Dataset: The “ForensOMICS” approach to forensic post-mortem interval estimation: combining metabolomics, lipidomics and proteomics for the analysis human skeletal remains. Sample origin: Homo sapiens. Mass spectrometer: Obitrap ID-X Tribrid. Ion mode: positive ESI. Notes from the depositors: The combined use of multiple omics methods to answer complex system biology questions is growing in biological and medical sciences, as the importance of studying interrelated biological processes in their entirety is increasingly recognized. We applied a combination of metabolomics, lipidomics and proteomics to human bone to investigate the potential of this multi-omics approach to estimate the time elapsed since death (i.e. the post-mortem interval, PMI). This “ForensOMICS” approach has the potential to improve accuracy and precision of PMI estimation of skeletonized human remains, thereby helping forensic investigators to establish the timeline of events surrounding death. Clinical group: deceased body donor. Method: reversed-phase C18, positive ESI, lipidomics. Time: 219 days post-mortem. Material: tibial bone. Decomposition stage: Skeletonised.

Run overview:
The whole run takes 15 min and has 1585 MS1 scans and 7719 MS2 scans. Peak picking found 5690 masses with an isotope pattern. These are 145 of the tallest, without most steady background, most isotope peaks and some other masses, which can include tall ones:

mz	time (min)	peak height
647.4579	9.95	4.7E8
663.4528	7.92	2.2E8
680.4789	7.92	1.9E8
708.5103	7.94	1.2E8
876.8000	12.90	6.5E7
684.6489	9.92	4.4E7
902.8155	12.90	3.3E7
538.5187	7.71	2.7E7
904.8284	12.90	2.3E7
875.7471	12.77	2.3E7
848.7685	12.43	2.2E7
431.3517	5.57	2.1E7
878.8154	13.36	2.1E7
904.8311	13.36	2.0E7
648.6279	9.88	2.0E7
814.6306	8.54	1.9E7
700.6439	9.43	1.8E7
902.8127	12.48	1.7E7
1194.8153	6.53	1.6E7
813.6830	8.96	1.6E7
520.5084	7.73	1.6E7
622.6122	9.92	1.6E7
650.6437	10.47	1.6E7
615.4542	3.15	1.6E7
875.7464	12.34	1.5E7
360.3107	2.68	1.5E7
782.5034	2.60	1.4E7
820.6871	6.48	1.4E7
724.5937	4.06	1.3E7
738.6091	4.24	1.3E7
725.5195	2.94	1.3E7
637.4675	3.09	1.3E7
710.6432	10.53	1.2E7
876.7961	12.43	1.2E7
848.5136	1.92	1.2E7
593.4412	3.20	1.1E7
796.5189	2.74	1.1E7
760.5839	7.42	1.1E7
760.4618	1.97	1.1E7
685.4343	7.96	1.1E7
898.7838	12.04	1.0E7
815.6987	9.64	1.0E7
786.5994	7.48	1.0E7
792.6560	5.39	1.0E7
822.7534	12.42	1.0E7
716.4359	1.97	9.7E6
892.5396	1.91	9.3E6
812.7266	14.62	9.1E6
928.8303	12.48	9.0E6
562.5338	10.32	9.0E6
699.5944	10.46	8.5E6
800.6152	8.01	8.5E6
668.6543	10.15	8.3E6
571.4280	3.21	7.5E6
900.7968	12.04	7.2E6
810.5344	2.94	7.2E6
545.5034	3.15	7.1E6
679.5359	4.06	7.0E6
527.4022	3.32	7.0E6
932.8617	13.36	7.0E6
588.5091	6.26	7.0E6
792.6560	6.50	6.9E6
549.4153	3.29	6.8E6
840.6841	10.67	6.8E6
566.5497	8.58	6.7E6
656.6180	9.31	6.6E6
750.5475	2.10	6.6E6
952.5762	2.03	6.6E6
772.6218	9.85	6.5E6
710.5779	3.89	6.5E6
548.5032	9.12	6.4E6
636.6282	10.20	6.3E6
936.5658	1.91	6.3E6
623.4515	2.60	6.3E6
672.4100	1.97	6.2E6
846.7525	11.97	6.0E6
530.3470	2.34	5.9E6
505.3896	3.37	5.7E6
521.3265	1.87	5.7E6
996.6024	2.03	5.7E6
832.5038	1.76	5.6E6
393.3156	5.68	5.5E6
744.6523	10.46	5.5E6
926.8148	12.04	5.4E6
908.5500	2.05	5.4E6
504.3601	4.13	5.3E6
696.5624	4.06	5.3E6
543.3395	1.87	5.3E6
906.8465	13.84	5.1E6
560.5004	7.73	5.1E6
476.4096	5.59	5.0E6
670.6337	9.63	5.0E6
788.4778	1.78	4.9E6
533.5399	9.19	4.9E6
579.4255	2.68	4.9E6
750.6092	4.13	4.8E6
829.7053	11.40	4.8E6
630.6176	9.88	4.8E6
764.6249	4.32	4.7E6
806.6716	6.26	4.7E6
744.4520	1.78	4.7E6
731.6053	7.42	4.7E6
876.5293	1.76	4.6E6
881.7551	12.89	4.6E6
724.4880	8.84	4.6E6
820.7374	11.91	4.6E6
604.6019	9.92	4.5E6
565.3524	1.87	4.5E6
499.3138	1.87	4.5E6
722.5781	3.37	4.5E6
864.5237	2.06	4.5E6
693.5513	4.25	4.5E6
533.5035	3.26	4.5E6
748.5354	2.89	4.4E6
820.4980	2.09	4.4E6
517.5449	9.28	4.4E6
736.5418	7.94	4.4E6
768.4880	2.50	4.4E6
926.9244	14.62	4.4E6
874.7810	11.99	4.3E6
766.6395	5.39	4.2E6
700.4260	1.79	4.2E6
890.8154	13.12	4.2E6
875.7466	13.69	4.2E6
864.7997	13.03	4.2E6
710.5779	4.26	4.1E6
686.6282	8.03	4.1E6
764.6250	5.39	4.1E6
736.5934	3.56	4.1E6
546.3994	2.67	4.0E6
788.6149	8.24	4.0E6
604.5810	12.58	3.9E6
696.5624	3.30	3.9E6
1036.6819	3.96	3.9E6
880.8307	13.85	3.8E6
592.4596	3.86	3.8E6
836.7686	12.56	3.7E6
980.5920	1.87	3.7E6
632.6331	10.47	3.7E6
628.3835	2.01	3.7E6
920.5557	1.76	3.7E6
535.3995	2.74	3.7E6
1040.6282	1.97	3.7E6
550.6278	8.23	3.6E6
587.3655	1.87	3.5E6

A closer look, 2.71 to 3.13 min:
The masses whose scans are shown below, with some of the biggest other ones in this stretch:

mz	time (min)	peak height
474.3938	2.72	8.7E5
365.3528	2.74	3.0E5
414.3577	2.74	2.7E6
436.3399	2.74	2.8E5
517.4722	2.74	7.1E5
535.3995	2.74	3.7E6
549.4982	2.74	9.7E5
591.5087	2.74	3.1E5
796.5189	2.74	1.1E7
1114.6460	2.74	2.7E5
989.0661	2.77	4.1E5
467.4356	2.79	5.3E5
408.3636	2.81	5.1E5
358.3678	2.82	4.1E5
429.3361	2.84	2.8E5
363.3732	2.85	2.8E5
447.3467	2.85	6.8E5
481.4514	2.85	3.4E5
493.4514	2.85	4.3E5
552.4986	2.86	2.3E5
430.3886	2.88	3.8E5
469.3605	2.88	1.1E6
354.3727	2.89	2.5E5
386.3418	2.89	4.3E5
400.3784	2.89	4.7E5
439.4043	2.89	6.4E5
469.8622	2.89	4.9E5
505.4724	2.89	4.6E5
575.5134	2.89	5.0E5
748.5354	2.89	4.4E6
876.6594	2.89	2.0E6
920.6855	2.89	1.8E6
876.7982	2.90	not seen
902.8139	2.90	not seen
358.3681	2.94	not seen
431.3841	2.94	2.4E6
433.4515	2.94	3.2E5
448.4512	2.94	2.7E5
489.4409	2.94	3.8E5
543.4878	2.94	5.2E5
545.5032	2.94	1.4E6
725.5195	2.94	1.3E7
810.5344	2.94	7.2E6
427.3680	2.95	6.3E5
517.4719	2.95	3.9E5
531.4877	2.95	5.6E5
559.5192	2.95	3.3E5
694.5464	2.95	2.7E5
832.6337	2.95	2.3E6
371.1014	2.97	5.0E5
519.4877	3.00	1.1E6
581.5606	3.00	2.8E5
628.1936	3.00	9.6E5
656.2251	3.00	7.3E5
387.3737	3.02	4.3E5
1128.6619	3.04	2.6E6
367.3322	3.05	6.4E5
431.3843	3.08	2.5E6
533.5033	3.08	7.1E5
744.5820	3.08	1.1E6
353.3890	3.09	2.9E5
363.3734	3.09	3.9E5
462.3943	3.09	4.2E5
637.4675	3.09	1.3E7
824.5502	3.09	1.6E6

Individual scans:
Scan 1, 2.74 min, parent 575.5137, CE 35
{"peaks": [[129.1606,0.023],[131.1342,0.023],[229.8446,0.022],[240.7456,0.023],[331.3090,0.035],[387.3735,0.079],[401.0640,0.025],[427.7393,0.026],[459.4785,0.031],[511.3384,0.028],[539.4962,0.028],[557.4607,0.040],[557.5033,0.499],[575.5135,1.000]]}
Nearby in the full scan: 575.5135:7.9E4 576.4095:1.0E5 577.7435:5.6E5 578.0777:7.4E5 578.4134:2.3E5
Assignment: Best ion formula, uncertain: C36H67N2O3+. Confidence 0.65.
Assigned peaks: 331.3090 C22H39N2+; 387.3735 C26H47N2+; 557.5033 C36H65N2O2+ (loss of H2O); 575.5135 C36H67N2O3+ (precursor)
Chance of each structure for C36H66N2O3 [M+H]+: C=C(CCCCCCCCCCCCCCCCCC)CC(O)CCCCC(CO)C(=O)c1c(C(C)C)ncn1C 10%; none of these 90%

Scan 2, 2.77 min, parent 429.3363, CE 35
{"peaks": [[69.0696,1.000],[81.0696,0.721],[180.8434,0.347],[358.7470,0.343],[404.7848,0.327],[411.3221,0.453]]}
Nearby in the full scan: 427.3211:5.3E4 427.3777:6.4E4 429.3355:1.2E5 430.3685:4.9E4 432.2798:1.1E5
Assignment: Ion formula C28H45O3+; adduct and structure open. This scan alone may not settle the call. Confidence 0.98.
Assigned peaks: 69.0696 C5H9+; 81.0696 C6H9+

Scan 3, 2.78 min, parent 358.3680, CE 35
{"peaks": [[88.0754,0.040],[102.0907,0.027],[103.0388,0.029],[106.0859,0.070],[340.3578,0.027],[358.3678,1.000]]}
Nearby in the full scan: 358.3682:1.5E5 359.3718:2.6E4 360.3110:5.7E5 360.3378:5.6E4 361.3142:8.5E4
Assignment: Tentatively Stearyldiethanolamine, CCCCCCCCCCCCCCCCCCN(CCO)CCO or a related isomer (C22H47NO2, [M+H]+). Confidence 0.53.
Assigned peaks: 88.0754 C4H10NO+; 102.0907 C5H12NO+; 106.0859 C4H12NO2+; 358.3678 C22H48NO2+ (precursor)
Chance of each structure for C22H47NO2 [M+H]+: Stearyldiethanolamine, CCCCCCCCCCCCCCCCCCN(CCO)CCO 49%; none of these 51%

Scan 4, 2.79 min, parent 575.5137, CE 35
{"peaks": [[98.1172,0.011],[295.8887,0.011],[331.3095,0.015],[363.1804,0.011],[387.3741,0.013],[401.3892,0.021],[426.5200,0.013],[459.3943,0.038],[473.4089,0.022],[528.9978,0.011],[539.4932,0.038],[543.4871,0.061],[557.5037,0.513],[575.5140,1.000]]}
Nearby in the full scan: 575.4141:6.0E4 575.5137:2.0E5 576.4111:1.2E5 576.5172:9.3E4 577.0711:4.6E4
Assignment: Best ion formula, uncertain: C36H67N2O3+. Confidence 0.67.
Assigned peaks: 401.3892 C27H49N2+; 459.3943 C29H51N2O2+; 473.4089 C30H53N2O2+; 539.4932 C36H63N2O+ (loss of 2 H2O); 543.4871 C35H63N2O2+ (loss of CH4O); 557.5037 C36H65N2O2+ (loss of H2O); 575.5140 C36H67N2O3+ (precursor)

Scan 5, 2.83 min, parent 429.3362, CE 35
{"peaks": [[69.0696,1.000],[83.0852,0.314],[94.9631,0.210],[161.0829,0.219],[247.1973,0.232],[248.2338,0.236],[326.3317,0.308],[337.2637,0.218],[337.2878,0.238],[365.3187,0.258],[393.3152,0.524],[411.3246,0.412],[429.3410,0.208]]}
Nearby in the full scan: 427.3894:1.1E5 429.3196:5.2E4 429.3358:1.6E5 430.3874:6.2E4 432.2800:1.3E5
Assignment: Best ion formula, uncertain: C28H45O3+. Confidence 0.77.
Assigned peaks: 69.0696 C5H9+; 83.0852 C6H11+; 337.2878 C25H37+ (loss of C3H8O3); 365.3187 C27H41+ (loss of CH2O2 + H2O); 393.3152 C28H41O+ (loss of 2 H2O); 411.3246 C28H43O2+ (loss of H2O)

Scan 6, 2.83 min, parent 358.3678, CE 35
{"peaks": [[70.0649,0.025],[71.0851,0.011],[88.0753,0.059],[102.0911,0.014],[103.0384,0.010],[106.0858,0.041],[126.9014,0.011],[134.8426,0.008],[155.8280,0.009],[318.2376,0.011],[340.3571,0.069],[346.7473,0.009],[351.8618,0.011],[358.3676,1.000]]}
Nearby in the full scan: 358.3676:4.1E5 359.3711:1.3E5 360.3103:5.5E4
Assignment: Ion formula C22H48NO2+; adduct and structure open. Confidence 1.00.
Assigned peaks: 71.0851 C5H11+; 340.3571 C22H46NO+ (loss of H2O); 358.3676 C22H48NO2+ (precursor)

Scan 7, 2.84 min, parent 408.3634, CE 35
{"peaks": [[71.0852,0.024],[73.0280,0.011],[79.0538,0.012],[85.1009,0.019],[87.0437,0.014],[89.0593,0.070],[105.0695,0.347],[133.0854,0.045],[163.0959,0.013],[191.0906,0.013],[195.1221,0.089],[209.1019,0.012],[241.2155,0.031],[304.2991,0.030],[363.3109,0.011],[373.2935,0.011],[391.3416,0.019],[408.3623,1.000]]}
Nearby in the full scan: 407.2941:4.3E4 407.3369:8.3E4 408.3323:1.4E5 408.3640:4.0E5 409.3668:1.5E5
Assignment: By mass alone: 105.0695 C8H9+, 89.0593 C4H9O2+, 85.1009 C6H13+, 71.0852 C5H11+. Often a marker: 89.0593 (polyethylene glycol unit); isomers are possible.

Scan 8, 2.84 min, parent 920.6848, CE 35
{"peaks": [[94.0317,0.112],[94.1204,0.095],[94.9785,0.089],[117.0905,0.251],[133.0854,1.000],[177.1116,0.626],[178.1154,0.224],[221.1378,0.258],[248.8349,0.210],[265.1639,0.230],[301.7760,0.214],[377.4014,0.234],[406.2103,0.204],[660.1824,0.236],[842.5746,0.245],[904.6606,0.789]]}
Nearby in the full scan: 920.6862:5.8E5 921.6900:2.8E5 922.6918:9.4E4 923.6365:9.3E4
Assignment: Ion formula C46H98NO16+; adduct and structure open. This scan alone may not settle the call. Confidence 0.95.
Assigned peaks: 117.0905 C6H13O2+; 177.1116 C8H17O4+; 221.1378 C10H21O5+; 265.1639 C12H25O6+

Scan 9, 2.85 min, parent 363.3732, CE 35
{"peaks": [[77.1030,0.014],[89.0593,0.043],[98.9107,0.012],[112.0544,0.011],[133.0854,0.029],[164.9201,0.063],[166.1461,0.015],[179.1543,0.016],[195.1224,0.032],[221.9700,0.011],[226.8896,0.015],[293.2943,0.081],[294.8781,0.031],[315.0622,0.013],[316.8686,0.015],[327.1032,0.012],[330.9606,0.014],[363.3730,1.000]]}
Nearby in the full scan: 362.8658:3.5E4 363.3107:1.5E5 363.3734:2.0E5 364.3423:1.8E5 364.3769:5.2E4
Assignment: Best ion formula, uncertain: C24H47N2+. This ion alone may not settle the call.

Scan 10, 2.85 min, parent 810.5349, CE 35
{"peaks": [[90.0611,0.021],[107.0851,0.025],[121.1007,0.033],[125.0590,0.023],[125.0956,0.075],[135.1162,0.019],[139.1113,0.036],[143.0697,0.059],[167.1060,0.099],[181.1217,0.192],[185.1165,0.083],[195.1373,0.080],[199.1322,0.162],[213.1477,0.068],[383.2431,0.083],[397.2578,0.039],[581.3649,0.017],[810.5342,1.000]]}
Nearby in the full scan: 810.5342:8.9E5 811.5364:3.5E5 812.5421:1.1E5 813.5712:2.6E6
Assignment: Ion formula C44H76NO12+; adduct and structure open. Confidence 0.99.
Assigned peaks: 107.0851 C8H11+; 121.1007 C9H13+; 125.0590 C7H9O2+; 125.0956 C8H13O+; 135.1162 C10H15+; 139.1113 C9H15O+; 143.0697 C7H11O3+; 167.1060 C10H15O2+; 181.1217 C11H17O2+; 185.1165 C10H17O3+; 195.1373 C12H19O2+; 199.1322 C11H19O3+; 213.1477 C12H21O3+; 383.2431 C24H33NO3+•; 397.2578 C22H37O6+; 581.3649 C32H53O9+; 810.5342 C44H76NO12+ (precursor)

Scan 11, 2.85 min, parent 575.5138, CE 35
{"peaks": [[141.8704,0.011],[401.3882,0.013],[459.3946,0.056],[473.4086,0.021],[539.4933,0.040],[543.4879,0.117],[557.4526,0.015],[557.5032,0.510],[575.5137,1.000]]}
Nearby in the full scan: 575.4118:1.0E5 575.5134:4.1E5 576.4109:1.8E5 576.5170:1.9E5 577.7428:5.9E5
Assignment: Best ion formula, uncertain: C36H67N2O3+. Confidence 0.67.
Assigned peaks: 459.3946 C29H51N2O2+; 473.4086 C30H53N2O2+; 539.4933 C36H63N2O+ (loss of 2 H2O); 543.4879 C35H63N2O2+ (loss of CH4O); 557.5032 C36H65N2O2+ (loss of H2O); 575.5137 C36H67N2O3+ (precursor)

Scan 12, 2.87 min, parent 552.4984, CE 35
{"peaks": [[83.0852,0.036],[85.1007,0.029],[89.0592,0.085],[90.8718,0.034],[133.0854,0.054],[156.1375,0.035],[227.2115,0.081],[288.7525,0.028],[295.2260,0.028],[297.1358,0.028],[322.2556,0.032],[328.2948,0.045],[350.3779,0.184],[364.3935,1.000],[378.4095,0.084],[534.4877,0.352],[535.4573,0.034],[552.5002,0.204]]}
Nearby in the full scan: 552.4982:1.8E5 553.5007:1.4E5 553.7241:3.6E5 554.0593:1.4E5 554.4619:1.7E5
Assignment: Best ion formula, uncertain: C34H66NO4+. Confidence 0.73.
Assigned peaks: 350.3779 C24H48N+; 364.3935 C25H50N+; 378.4095 C26H52N+; 534.4877 C34H64NO3+ (loss of H2O); 552.5002 C34H66NO4+ (precursor)

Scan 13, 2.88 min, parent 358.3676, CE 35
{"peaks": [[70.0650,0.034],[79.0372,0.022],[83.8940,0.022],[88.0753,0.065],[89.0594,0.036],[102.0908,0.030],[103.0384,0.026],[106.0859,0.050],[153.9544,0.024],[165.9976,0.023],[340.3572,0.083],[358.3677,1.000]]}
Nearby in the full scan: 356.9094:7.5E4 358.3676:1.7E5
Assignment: Ion formula C22H48NO2+; adduct and structure open. Confidence 0.96.
Assigned peaks: 70.0650 C4H8N+; 88.0753 C4H10NO+; 102.0908 C5H12NO+; 106.0859 C4H12NO2+; 340.3572 C22H46NO+ (loss of H2O); 358.3677 C22H48NO2+ (precursor)
Chance of each structure for C22H47NO2 [M+H]+: Stearyldiethanolamine, CCCCCCCCCCCCCCCCCCN(CCO)CCO 11%; none of these 89%

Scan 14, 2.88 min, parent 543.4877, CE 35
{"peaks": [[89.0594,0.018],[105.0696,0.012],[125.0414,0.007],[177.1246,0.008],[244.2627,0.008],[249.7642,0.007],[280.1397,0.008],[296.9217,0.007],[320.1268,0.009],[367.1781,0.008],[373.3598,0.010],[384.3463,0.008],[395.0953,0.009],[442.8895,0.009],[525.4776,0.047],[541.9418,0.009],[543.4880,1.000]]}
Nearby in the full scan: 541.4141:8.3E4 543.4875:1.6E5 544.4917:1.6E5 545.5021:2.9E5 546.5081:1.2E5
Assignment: Mass differences fit H2O to 525.4776. By mass alone: 105.0696 C8H9+, 89.0594 C4H9O2+. Often a marker: 89.0594 (polyethylene glycol unit); isomers are possible.

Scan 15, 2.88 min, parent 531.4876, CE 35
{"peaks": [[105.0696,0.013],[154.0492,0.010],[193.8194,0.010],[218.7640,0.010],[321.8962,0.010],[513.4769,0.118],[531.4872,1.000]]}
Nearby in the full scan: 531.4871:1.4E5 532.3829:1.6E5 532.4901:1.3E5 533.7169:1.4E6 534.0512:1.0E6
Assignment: Mass differences fit H2O to 513.4769. By mass alone: 154.0492 C7H8NO3+, 105.0696 C8H9+.

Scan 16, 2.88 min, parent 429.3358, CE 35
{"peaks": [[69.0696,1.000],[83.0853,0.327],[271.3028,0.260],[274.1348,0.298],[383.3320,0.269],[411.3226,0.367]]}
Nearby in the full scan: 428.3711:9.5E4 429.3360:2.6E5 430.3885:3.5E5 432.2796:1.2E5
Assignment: Ion formula C28H45O3+; adduct and structure open. Confidence 0.98.
Assigned peaks: 69.0696 C5H9+; 83.0853 C6H11+

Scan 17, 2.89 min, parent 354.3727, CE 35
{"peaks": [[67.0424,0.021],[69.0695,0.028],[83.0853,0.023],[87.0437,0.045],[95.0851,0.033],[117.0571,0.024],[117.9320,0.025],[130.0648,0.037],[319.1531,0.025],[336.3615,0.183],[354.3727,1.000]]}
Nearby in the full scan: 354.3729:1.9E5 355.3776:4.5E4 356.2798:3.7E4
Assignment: Ion formula C23H48NO+; adduct and structure open. Confidence 0.94.
Assigned peaks: 69.0695 C5H9+; 83.0853 C6H11+; 95.0851 C7H11+; 336.3615 C23H46N+ (loss of H2O); 354.3727 C23H48NO+ (precursor)

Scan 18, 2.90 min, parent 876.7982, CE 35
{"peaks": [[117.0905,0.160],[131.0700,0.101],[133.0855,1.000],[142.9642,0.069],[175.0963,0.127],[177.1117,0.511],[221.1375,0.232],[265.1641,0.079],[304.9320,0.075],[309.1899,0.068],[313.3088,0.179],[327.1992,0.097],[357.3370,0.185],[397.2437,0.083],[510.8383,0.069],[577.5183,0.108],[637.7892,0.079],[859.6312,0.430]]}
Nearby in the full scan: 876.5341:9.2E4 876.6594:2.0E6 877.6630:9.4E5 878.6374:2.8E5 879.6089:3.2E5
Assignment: Ion C55H106NO6+, likely [M+NH4]+ of C55H102O6; structure open. Confidence 0.88.
Assigned peaks: 117.0905 C6H13O2+; 131.0700 C6H11O3+; 175.0963 C8H15O4+; 265.1641 C12H25O6+; 313.3088 C20H41O2+; 357.3370 C25H43N+•; 577.5183 C37H69O4+

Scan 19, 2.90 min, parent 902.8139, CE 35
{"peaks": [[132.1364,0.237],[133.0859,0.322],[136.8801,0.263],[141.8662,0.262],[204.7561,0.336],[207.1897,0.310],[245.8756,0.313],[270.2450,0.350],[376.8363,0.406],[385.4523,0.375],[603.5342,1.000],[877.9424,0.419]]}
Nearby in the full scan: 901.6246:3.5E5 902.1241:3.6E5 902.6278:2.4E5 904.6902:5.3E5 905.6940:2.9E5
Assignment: Ion formula C57H108NO6+; adduct and structure open. Much of the strong signal is not assigned to this ion.

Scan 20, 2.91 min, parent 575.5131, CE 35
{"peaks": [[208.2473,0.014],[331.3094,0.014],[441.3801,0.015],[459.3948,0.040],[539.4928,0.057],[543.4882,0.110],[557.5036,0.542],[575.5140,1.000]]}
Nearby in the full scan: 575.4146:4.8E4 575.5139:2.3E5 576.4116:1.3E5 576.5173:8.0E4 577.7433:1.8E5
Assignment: Best ion formula, uncertain: C36H67N2O3+. Confidence 0.67.
Assigned peaks: 459.3948 C29H51N2O2+; 539.4928 C36H63N2O+ (loss of 2 H2O); 543.4882 C35H63N2O2+ (loss of CH4O); 557.5036 C36H65N2O2+ (loss of H2O); 575.5140 C36H67N2O3+ (precursor)

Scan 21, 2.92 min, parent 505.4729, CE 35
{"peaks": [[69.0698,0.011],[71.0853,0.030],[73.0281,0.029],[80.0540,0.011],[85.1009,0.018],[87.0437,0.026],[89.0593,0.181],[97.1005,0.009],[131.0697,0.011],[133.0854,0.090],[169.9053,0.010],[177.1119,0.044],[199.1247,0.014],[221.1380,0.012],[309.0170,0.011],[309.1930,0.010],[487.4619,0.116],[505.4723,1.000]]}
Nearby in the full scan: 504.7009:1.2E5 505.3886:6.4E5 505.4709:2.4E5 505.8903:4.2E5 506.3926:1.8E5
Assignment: Mass differences fit H2O to 487.4619. By mass alone: 131.0697 C6H11O3+, 97.1005 C7H13+, 89.0593 C4H9O2+, 87.0437 C4H7O2+, 85.1009 C6H13+, 73.0281 C3H5O2+, 71.0853 C5H11+, 69.0698 C5H9+. Often a marker: 89.0593 (polyethylene glycol unit); isomers are possible. The spectrum may be mixed.

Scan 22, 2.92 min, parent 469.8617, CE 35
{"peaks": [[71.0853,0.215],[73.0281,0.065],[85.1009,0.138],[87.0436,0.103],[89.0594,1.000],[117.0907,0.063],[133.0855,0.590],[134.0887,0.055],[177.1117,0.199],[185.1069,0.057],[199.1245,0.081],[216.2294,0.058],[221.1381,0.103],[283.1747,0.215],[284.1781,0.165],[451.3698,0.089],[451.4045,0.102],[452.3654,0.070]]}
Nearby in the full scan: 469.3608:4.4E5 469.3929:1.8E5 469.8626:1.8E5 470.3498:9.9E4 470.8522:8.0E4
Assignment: By mass alone: 117.0907 C6H13O2+, 89.0594 C4H9O2+, 87.0436 C4H7O2+, 85.1009 C6H13+, 73.0281 C3H5O2+, 71.0853 C5H11+. Often a marker: 89.0594 (polyethylene glycol unit); isomers are possible. The spectrum may be mixed.

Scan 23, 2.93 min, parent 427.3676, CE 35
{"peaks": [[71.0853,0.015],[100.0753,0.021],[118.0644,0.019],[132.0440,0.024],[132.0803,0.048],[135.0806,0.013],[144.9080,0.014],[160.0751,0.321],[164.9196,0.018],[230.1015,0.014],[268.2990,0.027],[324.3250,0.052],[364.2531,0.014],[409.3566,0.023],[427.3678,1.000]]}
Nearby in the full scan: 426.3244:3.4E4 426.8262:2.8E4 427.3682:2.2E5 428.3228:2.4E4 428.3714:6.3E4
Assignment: Tentatively CCCCCCCCC=CCCCCCCCCNCCc1c[nH]c2ccc(O)cc12 or a related isomer (C28H46N2O, [M+H]+). Confidence 0.54.
Assigned peaks: 71.0853 C5H11+; 100.0753 C5H10NO+; 118.0644 C8H8N+; 132.0440 C8H6NO+; 132.0803 C9H10N+; 135.0806 C9H11O+; 160.0751 C10H10NO+; 268.2990 C18H38N+; 324.3250 C21H42NO+; 409.3566 C28H45N2+ (loss of H2O); 427.3678 C28H47N2O+ (precursor)

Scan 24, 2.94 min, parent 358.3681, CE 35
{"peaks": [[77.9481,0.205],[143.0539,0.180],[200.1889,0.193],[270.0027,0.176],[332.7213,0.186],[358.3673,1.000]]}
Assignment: Best ion formula, uncertain: C22H48NO2+. This scan alone may not settle the call.

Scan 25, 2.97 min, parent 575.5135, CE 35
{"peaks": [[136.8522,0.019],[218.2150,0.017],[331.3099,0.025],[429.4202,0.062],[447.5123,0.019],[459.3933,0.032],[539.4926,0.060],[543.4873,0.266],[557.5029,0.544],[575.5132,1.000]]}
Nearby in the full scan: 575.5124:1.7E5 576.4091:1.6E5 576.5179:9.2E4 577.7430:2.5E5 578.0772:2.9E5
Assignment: Best ion formula, uncertain: C36H67N2O3+. Confidence 0.67.
Assigned peaks: 331.3099 C22H39N2+; 429.4202 C29H53N2+; 459.3933 C29H51N2O2+; 539.4926 C36H63N2O+ (loss of 2 H2O); 543.4873 C35H63N2O2+ (loss of CH4O); 557.5029 C36H65N2O2+ (loss of H2O); 575.5132 C36H67N2O3+ (precursor)

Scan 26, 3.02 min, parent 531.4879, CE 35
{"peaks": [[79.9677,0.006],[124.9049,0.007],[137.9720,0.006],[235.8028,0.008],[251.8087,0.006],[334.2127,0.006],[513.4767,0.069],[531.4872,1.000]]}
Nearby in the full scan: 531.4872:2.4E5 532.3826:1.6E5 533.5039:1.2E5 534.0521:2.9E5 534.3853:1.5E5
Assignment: Best ion formula, uncertain: C34H63N2O2+. Confidence 0.68.
Assigned peaks: 513.4767 C34H61N2O+ (loss of H2O); 531.4872 C34H63N2O2+ (precursor)

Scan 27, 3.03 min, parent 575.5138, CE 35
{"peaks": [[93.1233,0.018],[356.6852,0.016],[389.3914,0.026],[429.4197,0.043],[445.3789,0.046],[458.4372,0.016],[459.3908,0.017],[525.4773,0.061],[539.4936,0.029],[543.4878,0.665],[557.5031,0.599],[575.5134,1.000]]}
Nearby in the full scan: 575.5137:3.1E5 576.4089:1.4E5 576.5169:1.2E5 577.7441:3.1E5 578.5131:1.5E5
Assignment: C36H67N2O3+ fits the precursor's mass; [M+H]+ of C36H66N2O3. Structure not assigned.
Assigned peaks: 429.4197 C29H53N2+; 445.3789 C28H49N2O2+; 525.4773 C35H61N2O+; 539.4936 C36H63N2O+ (loss of 2 H2O); 543.4878 C35H63N2O2+ (loss of CH4O); 557.5031 C36H65N2O2+ (loss of H2O); 575.5134 C36H67N2O3+ (precursor)

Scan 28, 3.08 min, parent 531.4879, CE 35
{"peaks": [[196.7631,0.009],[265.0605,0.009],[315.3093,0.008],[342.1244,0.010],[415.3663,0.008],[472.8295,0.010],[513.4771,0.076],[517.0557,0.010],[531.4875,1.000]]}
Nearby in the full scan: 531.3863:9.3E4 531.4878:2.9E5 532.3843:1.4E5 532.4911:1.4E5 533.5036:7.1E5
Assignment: Best ion formula, uncertain: C34H63N2O2+. This scan alone may not settle the call. Confidence 0.77.
Assigned peaks: 415.3663 C27H47N2O+; 513.4771 C34H61N2O+ (loss of H2O); 531.4875 C34H63N2O2+ (precursor)

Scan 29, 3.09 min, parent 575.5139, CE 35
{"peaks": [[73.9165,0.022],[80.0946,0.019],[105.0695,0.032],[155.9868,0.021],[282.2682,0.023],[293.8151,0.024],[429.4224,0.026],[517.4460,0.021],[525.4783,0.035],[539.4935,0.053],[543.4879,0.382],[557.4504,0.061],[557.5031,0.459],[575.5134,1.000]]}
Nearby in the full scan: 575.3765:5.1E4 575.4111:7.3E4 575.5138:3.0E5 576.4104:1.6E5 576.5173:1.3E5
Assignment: Ranked ion formulas (unconfirmed): C36H67N2O3+ 0.88. The first would be C36H66N2O3 as [M+H]+. Under C36H67N2O3+: fragments: 557.5031 C36H65N2O2+, 543.4879 C35H63N2O2+, 539.4935 C36H63N2O+, 105.0695 C8H9+. Mass differences fit H2O to 557.5031, CH4O to 543.4879, 2 H2O to 539.4935.

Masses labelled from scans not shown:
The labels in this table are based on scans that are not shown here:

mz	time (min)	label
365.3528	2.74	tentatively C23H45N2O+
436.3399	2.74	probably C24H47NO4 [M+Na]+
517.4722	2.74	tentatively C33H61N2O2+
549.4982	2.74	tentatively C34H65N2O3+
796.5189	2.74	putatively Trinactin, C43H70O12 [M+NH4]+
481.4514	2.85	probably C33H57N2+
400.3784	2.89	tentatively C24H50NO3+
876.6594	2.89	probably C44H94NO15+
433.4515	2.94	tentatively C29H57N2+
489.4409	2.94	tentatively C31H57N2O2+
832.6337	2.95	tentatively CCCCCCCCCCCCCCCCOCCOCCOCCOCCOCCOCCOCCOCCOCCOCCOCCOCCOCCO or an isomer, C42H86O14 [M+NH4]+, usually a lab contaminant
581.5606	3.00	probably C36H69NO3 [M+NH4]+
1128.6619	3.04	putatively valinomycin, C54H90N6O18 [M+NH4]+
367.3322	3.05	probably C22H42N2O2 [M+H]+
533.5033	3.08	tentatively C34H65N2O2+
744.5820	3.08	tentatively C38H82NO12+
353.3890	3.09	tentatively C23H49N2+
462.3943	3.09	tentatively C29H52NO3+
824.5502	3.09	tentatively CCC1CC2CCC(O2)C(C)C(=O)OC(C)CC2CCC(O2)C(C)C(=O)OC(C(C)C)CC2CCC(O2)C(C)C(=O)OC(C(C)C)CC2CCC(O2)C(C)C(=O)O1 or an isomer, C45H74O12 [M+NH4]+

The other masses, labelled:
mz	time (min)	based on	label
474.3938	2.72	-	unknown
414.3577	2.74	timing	probably [M+H]+ of the molecule that gives 436.3399 (C24H47NO4)
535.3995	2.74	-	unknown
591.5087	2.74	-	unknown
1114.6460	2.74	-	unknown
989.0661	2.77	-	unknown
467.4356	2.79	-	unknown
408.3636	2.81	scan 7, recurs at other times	unknown (perhaps background, or a peak's tail)
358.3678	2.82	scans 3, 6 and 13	tentatively Stearyldiethanolamine or an isomer, C22H47NO2 [M+H]+, usually a lab contaminant
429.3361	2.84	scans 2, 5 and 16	probably C28H45O3+
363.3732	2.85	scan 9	tentatively C24H47N2+
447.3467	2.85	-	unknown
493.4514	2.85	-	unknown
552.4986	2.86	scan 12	tentatively C34H66NO4+
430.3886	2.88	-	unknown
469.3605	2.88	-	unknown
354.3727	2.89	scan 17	C23H48NO+
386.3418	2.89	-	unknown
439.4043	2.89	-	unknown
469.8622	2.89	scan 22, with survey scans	probably an isotope peak of 469.3605
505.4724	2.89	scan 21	unknown
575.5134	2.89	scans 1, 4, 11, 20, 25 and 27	probably C36H66N2O3 [M+H]+
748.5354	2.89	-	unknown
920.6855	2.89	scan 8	probably C46H98NO16+
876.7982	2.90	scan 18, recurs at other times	probably C55H102O6 [M+NH4]+ (not in the survey scan, so doubtful) (perhaps background, or a peak's tail)
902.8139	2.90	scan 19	probably C57H108NO6+ (the spectrum may be mixed) (not in the survey scan, so doubtful)
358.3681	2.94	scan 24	tentatively C22H48NO2+ (not in the survey scan, so doubtful)
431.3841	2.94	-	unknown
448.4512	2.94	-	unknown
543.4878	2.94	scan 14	unknown
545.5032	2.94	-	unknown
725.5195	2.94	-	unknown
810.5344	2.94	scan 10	C44H76NO12+
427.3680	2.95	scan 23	tentatively CCCCCCCCC=CCCCCCCCCNCCc1c[nH]c2ccc(O)cc12 or an isomer, C28H46N2O [M+H]+
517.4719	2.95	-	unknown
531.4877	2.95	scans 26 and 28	tentatively C34H63N2O2+
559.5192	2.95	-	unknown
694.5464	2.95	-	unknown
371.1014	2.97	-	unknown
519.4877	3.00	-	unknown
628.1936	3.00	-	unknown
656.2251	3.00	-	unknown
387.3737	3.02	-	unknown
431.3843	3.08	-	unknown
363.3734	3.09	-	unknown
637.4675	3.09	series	probably an ethoxylated polymer, in a series 44.026 Da apart in neutral mass

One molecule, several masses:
- At 2.74 min, 2 masses probably come from one molecule, C24H47NO4: 436.3399 [M+Na]+ and 414.3577 [M+H]+.